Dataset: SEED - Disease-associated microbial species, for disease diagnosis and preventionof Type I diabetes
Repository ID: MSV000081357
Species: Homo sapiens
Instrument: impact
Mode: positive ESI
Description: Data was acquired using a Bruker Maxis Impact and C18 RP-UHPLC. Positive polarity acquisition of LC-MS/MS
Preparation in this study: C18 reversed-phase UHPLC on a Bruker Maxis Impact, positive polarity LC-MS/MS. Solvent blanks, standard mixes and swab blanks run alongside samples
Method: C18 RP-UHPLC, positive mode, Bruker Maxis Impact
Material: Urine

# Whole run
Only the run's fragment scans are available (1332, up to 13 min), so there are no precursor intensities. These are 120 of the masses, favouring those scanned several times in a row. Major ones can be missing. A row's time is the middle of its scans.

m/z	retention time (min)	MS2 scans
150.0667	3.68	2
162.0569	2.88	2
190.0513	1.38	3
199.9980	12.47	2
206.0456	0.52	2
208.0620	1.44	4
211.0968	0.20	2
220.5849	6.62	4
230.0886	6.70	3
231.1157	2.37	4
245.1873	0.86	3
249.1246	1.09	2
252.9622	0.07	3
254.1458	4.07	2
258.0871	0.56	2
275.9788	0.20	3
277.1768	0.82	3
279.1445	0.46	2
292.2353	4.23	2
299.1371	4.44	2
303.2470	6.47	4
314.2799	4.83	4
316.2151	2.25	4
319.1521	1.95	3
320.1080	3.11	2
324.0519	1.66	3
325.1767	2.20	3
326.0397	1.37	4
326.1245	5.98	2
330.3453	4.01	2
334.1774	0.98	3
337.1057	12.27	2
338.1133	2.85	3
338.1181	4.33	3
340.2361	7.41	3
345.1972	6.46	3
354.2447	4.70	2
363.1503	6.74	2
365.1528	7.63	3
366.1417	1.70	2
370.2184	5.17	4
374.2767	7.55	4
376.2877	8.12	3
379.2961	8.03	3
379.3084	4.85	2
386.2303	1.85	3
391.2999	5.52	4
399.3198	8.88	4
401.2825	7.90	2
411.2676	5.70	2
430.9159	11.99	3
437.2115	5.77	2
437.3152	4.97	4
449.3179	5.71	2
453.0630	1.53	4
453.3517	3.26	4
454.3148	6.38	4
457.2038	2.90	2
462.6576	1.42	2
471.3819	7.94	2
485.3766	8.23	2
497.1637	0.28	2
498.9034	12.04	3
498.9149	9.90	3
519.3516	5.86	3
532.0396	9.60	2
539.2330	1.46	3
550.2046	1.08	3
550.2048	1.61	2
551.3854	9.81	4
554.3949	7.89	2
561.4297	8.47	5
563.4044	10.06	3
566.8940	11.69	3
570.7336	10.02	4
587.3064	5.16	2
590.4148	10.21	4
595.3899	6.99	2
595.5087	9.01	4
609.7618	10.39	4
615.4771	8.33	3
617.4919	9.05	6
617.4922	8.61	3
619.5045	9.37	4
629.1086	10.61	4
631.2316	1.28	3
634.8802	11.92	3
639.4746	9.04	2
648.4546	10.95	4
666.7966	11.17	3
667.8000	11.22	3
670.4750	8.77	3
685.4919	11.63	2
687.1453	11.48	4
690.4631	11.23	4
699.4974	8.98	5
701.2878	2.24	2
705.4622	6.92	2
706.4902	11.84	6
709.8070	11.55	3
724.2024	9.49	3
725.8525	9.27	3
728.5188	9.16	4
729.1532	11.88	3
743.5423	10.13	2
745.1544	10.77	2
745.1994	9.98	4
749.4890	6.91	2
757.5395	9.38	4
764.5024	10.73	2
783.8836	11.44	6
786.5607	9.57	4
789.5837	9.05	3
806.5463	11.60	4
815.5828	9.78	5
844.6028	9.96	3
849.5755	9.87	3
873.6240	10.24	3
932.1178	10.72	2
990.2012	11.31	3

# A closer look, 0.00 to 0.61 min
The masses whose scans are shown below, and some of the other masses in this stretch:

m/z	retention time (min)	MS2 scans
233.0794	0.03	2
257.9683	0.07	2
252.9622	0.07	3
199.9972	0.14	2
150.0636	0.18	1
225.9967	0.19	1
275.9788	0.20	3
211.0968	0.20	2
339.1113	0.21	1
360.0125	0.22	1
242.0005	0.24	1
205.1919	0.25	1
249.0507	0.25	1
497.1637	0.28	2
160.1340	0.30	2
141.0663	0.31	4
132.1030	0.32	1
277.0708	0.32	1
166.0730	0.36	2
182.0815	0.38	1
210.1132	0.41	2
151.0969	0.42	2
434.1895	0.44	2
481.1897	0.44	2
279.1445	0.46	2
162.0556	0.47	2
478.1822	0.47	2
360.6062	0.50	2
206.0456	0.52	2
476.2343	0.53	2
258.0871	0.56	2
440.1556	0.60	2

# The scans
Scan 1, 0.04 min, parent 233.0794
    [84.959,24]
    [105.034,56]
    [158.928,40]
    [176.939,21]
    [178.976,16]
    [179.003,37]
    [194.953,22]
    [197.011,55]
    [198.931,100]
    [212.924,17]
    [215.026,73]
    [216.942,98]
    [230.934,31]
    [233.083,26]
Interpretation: Likely inorganic or metal-containing ion. This scan alone may not settle the call. Confidence 0.78.

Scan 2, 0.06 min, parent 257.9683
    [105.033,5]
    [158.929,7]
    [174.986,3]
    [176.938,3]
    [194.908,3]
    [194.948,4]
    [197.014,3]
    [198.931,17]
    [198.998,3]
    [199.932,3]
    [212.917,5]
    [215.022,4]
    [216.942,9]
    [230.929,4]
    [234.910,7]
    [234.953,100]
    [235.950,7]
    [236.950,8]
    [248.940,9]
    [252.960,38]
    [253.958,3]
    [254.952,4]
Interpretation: Likely inorganic or metal-containing ion. Confidence 0.80.

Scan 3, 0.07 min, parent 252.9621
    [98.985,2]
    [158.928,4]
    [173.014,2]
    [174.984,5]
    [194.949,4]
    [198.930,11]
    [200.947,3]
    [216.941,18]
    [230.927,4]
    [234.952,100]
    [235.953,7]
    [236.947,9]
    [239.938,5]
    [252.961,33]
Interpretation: Likely inorganic or metal-containing ion. Confidence 0.80.

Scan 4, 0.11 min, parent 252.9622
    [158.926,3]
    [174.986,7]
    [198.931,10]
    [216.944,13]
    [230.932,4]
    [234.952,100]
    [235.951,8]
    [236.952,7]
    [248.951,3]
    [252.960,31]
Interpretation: Likely inorganic or metal-containing ion. Confidence 0.80.

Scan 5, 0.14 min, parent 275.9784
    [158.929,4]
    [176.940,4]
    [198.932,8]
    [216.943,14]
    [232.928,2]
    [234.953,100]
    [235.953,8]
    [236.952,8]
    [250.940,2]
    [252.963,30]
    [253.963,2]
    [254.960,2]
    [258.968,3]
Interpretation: Likely inorganic or metal-containing ion. Confidence 0.80.

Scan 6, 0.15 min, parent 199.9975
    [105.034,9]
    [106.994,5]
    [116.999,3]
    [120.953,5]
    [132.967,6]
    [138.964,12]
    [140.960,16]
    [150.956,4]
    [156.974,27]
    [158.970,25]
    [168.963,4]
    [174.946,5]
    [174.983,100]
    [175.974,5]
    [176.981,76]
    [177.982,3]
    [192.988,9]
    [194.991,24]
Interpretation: Likely inorganic or metal-containing ion. Confidence 0.80.

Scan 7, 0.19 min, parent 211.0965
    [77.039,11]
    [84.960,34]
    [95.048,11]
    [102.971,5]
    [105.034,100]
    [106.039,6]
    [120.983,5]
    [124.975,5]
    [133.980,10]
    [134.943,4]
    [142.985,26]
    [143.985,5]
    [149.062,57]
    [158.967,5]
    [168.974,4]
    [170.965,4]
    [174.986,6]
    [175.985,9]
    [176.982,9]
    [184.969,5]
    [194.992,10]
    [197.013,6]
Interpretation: [M+H]+ of C11H14O4, probably 2-(2-Hydroxyethoxy)ethyl benzoate, O=C(OCCOCCO)c1ccccc1. Confidence 0.72. Likely class: Benzene and substituted derivatives.
Possible structures for C11H14O4 [M+H]+ (probability): 72% 2-(2-Hydroxyethoxy)ethyl benzoate, O=C(OCCOCCO)c1ccccc1; 28% not listed
Fragment ions: 149.062 C9H9O2+ loss of C2H6O2; 105.034 C7H5O+ benzoyl; 95.048 C6H7O+; 77.039 C6H5+ phenyl

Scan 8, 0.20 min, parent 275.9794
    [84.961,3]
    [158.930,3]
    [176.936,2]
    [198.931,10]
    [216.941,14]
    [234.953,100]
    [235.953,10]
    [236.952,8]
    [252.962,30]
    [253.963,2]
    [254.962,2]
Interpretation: Likely inorganic or metal-containing ion. Confidence 0.80.

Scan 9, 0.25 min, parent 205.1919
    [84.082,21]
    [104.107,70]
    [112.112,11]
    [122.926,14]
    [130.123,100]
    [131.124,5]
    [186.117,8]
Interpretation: [M+H]+ of C10H24N2O2; best candidate, uncertain: 3-[4-(3-hydroxypropylamino)butylamino]propan-1-ol, OCCCNCCCCNCCCO. Confidence 0.63. Likely class: Organonitrogen compounds.
Possible structures for C10H24N2O2 [M+H]+ (probability): 63% 3-[4-(3-hydroxypropylamino)butylamino]propan-1-ol, OCCCNCCCCNCCCO; 37% not listed
Fragment ions: 130.123 C7H16NO+ loss of C3H9NO; 112.112 C7H14N+; 104.107 C5H14NO+; 84.082 C5H10N+

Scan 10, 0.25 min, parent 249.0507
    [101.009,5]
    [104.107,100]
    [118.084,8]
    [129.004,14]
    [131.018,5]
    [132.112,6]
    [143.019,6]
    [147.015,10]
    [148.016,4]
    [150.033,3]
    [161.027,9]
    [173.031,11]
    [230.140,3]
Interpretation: Unknown.

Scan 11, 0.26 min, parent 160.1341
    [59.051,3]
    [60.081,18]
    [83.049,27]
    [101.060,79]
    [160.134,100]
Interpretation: Composition C8H18NO2+; not identified further. Confidence 1.00.
Fragment ions: 160.134 C8H18NO2+ (precursor); 101.060 C5H9O2+ loss of C3H9N; 83.049 C5H7O+; 60.081 C3H10N+; 59.051 C3H7O+

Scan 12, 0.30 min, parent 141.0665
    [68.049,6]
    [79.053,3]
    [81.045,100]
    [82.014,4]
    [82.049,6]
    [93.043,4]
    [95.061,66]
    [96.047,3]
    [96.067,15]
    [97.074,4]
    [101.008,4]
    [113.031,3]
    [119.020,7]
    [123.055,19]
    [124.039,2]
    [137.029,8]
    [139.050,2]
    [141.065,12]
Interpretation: [M+H]+ of C6H8N2O2; best candidate, uncertain: imidazole propionate, O=C(O)CCc1c[nH]cn1. Confidence 0.70. Likely class: Azoles.
Possible structures for C6H8N2O2 [M+H]+ (probability): 70% imidazole propionate, O=C(O)CCc1c[nH]cn1; 30% not listed
Fragment ions: 141.065 C6H9N2O2+ (precursor); 123.055 C6H7N2O+ loss of H2O; 95.061 C5H7N2+ loss of CH2O2; 81.045 C4H5N2+ loss of C2H4O2; 68.049 C4H6N+ loss of C2H3NO2

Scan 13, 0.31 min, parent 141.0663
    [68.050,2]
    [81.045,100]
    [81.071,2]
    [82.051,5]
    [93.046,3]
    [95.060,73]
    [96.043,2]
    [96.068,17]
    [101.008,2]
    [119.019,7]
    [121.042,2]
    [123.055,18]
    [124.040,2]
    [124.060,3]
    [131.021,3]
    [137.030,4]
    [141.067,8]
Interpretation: [M+H]+ of C6H8N2O2; best candidate, uncertain: imidazole propionate, O=C(O)CCc1c[nH]cn1. Confidence 0.70.
Possible structures for C6H8N2O2 [M+H]+ (probability): 70% imidazole propionate, O=C(O)CCc1c[nH]cn1; 30% not listed
Fragment ions: 141.067 C6H9N2O2+ (precursor); 123.055 C6H7N2O+ loss of H2O; 95.060 C5H7N2+ loss of CH2O2; 81.045 C4H5N2+ loss of C2H4O2

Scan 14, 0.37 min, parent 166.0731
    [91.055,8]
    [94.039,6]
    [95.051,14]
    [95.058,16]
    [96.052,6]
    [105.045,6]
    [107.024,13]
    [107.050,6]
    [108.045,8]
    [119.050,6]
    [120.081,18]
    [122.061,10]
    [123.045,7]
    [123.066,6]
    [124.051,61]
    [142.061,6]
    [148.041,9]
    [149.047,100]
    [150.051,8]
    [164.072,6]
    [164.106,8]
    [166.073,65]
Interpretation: C6H8N5O+; most likely C6H7N5O as [M+H]+. No structure assigned. Confidence 0.95. Likely class: Imidazopyrimidines.
Possible structures for C6H7N5O [M+H]+ (probability): 14% 7-MeG, Cn1cnc2nc(N)nc(O)c21; 5% 9-Methylguanine, Cn1cnc2c(O)nc(N)nc21; 4% 1-Methylguanine, Cn1c(N)nc2nc[nH]c2c1=O; 77% not listed
Fragment ions: 149.047 C6H5N4O+ loss of NH3; 124.051 C5H6N3O+ loss of CH2N2; 123.066 C5H7N4+ loss of HNCO; 107.024 C5H3N2O+ loss of CH5N3; 94.039 C4H4N3+ loss of C2H4N2O

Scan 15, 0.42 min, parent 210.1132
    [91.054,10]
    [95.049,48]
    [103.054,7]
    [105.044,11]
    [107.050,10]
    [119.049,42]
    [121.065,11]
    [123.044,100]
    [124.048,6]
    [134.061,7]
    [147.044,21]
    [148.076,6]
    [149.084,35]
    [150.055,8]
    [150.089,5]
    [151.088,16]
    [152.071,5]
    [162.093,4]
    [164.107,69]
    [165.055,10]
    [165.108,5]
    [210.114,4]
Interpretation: C11H16NO3+; most likely C11H15NO3 as [M+H]+. No structure assigned. Confidence 0.98.
Possible structures for C11H15NO3 [M+H]+ (probability): 48% CN(C)C(Cc1ccc(O)cc1)C(=O)O; 6% CN(C)C(Cc1ccc(O)cc1)OC=O (in silico); 46% not listed
Fragment ions: 210.114 C11H16NO3+ (precursor); 165.055 C9H9O3+ loss of C2H7N; 164.107 C10H14NO+ loss of CH2O2; 162.093 C10H12NO+ loss of CH4O2; 152.071 C8H10NO2+ loss of C3H6O; 150.055 C8H8NO2+ loss of C3H8O; 148.076 C9H10NO+ loss of C2H6O2; 147.044 C9H7O2+; 134.061 C8H8NO+ loss of C3H8O2; 123.044 C7H7O2+ loss of C4H9NO; 121.065 C8H9O+ loss of C3H7NO2; 119.049 C8H7O+ loss of C3H9NO2; 107.050 C7H7O+; 103.054 C8H7+; 95.049 C6H7O+; 91.054 C7H7+

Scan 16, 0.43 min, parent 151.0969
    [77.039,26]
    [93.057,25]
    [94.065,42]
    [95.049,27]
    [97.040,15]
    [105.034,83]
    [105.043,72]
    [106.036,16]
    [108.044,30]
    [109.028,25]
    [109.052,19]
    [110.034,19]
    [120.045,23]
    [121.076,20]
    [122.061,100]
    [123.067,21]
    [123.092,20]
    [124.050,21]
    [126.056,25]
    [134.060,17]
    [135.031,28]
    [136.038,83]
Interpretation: Best ion formula, uncertain: C6H15O4+. This scan alone may not settle the call.

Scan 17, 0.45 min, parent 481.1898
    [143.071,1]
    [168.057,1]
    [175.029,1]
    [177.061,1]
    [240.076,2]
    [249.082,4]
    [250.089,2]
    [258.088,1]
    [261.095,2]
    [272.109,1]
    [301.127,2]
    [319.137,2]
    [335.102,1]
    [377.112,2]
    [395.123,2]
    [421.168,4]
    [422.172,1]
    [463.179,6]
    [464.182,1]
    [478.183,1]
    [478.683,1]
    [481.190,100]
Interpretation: Neutral losses: H2O to 463.179, C2H4O2 to 421.168, C6H10O5 to 319.137, C6H12O6 to 301.127.

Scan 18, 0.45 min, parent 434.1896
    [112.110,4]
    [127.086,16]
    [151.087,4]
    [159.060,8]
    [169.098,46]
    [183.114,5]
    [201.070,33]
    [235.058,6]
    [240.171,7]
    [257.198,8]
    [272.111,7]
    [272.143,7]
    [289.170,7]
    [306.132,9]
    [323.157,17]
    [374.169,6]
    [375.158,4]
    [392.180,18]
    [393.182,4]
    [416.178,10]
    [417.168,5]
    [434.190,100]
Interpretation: C17H32N5O4S2+; most likely C17H31N5O4S2 as [M+H]+. No structure assigned. Confidence 0.84. Likely class: Carboxylic acids and derivatives.
Fragment ions: 434.190 C17H32N5O4S2+ (precursor); 417.168 C17H29N4O4S2+ loss of NH3; 416.178 C17H30N5O3S2+ loss of H2O; 392.180 C15H30N5O3S2+ loss of C2H2O; 374.169 C15H28N5O2S2+ loss of C2H4O2; 306.132 C12H24N3O2S2+; 257.198 C12H25N4O2+; 240.171 C12H22N3O2+; 183.114 C9H15N2O2+; 169.098 C8H13N2O2+; 159.060 C6H11N2OS+; 151.087 C8H11N2O+; 127.086 C6H11N2O+; 112.110 C7H14N+

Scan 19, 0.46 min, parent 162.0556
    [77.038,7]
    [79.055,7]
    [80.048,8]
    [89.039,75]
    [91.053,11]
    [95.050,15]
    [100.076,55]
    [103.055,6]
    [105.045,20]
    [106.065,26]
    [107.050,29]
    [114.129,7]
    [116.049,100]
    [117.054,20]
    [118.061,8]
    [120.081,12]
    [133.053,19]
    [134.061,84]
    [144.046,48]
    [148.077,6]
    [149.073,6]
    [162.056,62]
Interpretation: Composition C9H8NO2+; not identified further. Confidence 1.00.
Fragment ions: 162.056 C9H8NO2+ (precursor); 144.046 C9H6NO+ loss of H2O; 134.061 C8H8NO+ loss of CO; 116.049 C8H6N+ loss of CH2O2; 107.050 C7H7O+ loss of C2HNO; 106.065 C7H8N+ loss of C2O2; 103.055 C8H7+ loss of CHNO2; 95.050 C6H7O+ loss of C3HNO; 91.053 C7H7+ loss of C2HNO2; 89.039 C7H5+ loss of C2H3NO2; 80.048 C5H6N+ loss of C4H2O2; 79.055 C6H7+ loss of C3HNO2; 77.038 C6H5+ loss of C3H3NO2

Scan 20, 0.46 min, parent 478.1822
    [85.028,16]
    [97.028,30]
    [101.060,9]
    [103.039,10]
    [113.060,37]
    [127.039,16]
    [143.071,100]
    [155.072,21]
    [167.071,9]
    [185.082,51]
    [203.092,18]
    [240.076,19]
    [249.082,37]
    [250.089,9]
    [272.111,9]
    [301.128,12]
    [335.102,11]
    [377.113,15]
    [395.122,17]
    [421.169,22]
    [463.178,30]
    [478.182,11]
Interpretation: Formula candidates: C25H29NNaO7+ 0.08.

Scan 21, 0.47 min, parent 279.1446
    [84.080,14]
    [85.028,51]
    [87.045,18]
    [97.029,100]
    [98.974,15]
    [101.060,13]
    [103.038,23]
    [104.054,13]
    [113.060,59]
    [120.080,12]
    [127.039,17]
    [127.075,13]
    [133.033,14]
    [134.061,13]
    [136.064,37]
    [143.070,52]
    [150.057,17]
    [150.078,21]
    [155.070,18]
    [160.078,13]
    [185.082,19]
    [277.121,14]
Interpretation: Fragments with one fitting formula: 103.038 C4H7O3+, 87.045 C4H7O2+, 84.080 C5H10N+. Formula candidates: C13H19N4O3+ 0.11.

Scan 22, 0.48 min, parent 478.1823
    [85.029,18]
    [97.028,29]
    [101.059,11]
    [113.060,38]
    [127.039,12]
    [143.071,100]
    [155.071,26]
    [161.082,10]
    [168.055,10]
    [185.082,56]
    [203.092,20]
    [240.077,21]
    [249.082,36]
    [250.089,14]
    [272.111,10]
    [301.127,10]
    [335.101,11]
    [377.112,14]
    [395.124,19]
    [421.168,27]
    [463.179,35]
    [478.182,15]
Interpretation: Formula candidates: C25H29NNaO7+ 0.10.

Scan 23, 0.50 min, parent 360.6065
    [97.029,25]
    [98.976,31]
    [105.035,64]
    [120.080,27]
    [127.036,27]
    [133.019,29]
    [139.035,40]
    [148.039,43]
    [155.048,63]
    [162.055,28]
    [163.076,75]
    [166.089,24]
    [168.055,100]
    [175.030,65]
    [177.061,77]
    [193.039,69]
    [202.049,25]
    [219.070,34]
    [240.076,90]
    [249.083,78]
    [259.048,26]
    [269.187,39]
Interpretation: Unknown.

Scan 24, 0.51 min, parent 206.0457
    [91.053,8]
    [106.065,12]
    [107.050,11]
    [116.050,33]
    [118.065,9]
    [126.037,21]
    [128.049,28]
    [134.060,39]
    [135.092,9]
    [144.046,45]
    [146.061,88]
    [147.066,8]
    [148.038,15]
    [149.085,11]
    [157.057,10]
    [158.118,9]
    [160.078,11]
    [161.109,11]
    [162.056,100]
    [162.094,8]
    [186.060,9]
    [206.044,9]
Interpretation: C10H8NO4+; most likely C10H7NO4 as [M+H]+. No structure assigned. Confidence 0.81.
Fragment ions: 206.044 C10H8NO4+ (precursor); 162.056 C9H8NO2+ loss of CO2; 148.038 C8H6NO2+ loss of C2H2O2; 144.046 C9H6NO+ loss of CH2O3; 134.060 C8H8NO+ loss of C2O3; 128.049 C9H6N+ loss of CH2O4; 118.065 C8H8N+ loss of C2O4; 116.050 C8H6N+ loss of C2H2O4; 107.050 C7H7O+ loss of C3HNO3; 106.065 C7H8N+ loss of C3O4; 91.053 C7H7+

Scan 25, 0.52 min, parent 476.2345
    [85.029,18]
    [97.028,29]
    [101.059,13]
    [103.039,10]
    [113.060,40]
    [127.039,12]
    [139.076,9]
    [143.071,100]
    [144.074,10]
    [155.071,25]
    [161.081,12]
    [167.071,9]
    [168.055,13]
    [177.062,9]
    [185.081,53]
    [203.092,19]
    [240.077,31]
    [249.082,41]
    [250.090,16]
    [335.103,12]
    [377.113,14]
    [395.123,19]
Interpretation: Not annotated.

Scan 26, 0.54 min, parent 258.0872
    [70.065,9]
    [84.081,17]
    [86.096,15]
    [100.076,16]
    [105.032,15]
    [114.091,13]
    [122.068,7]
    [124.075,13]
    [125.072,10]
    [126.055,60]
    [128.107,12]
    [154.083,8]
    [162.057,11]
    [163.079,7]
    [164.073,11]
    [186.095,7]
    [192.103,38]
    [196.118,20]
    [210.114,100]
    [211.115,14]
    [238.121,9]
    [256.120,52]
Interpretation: Fragments with one fitting formula: 86.096 C5H12N+, 84.081 C5H10N+, 70.065 C4H8N+. Commonly read as 84.081 (lysine or pipecolate immonium), though other structures fit.

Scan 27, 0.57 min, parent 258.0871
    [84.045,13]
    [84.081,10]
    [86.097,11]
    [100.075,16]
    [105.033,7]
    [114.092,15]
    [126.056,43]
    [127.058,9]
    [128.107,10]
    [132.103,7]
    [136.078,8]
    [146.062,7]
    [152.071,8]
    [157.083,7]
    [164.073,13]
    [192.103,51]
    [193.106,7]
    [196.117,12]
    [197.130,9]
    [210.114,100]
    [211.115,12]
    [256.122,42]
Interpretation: Fragments with one fitting formula: 86.097 C5H12N+, 84.081 C5H10N+.

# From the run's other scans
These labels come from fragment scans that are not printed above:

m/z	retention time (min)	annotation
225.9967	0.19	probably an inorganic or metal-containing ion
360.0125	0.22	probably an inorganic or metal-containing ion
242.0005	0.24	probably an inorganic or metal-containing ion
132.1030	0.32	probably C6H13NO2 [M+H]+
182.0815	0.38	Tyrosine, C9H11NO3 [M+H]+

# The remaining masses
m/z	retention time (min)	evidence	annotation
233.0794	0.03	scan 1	probably an inorganic or metal-containing ion
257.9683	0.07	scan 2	probably an inorganic or metal-containing ion
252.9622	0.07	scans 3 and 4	probably an inorganic or metal-containing ion
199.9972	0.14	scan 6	probably an inorganic or metal-containing ion
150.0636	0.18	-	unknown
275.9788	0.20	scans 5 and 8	probably an inorganic or metal-containing ion
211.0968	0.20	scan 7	likely 2-(2-Hydroxyethoxy)ethyl benzoate, C11H14O4 [M+H]+, usually a lab contaminant
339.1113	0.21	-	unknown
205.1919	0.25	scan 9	tentatively 3-[4-(3-hydroxypropylamino)butylamino]propan-1-ol, C10H24N2O2 [M+H]+
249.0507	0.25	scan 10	unknown
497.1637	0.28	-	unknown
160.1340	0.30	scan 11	C8H18NO2+
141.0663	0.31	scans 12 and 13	tentatively imidazole propionate, C6H8N2O2 [M+H]+
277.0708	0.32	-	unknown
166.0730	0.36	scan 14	probably C6H7N5O [M+H]+
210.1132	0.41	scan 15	probably C11H15NO3 [M+H]+
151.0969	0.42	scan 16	tentatively C6H15O4+
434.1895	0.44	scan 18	probably C17H31N5O4S2 [M+H]+
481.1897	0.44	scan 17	unknown
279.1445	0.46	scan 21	unknown
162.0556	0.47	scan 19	C9H8NO2+
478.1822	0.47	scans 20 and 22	unknown
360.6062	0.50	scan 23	unknown
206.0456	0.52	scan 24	probably C10H7NO4 [M+H]+
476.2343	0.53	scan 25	unknown
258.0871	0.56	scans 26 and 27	unknown
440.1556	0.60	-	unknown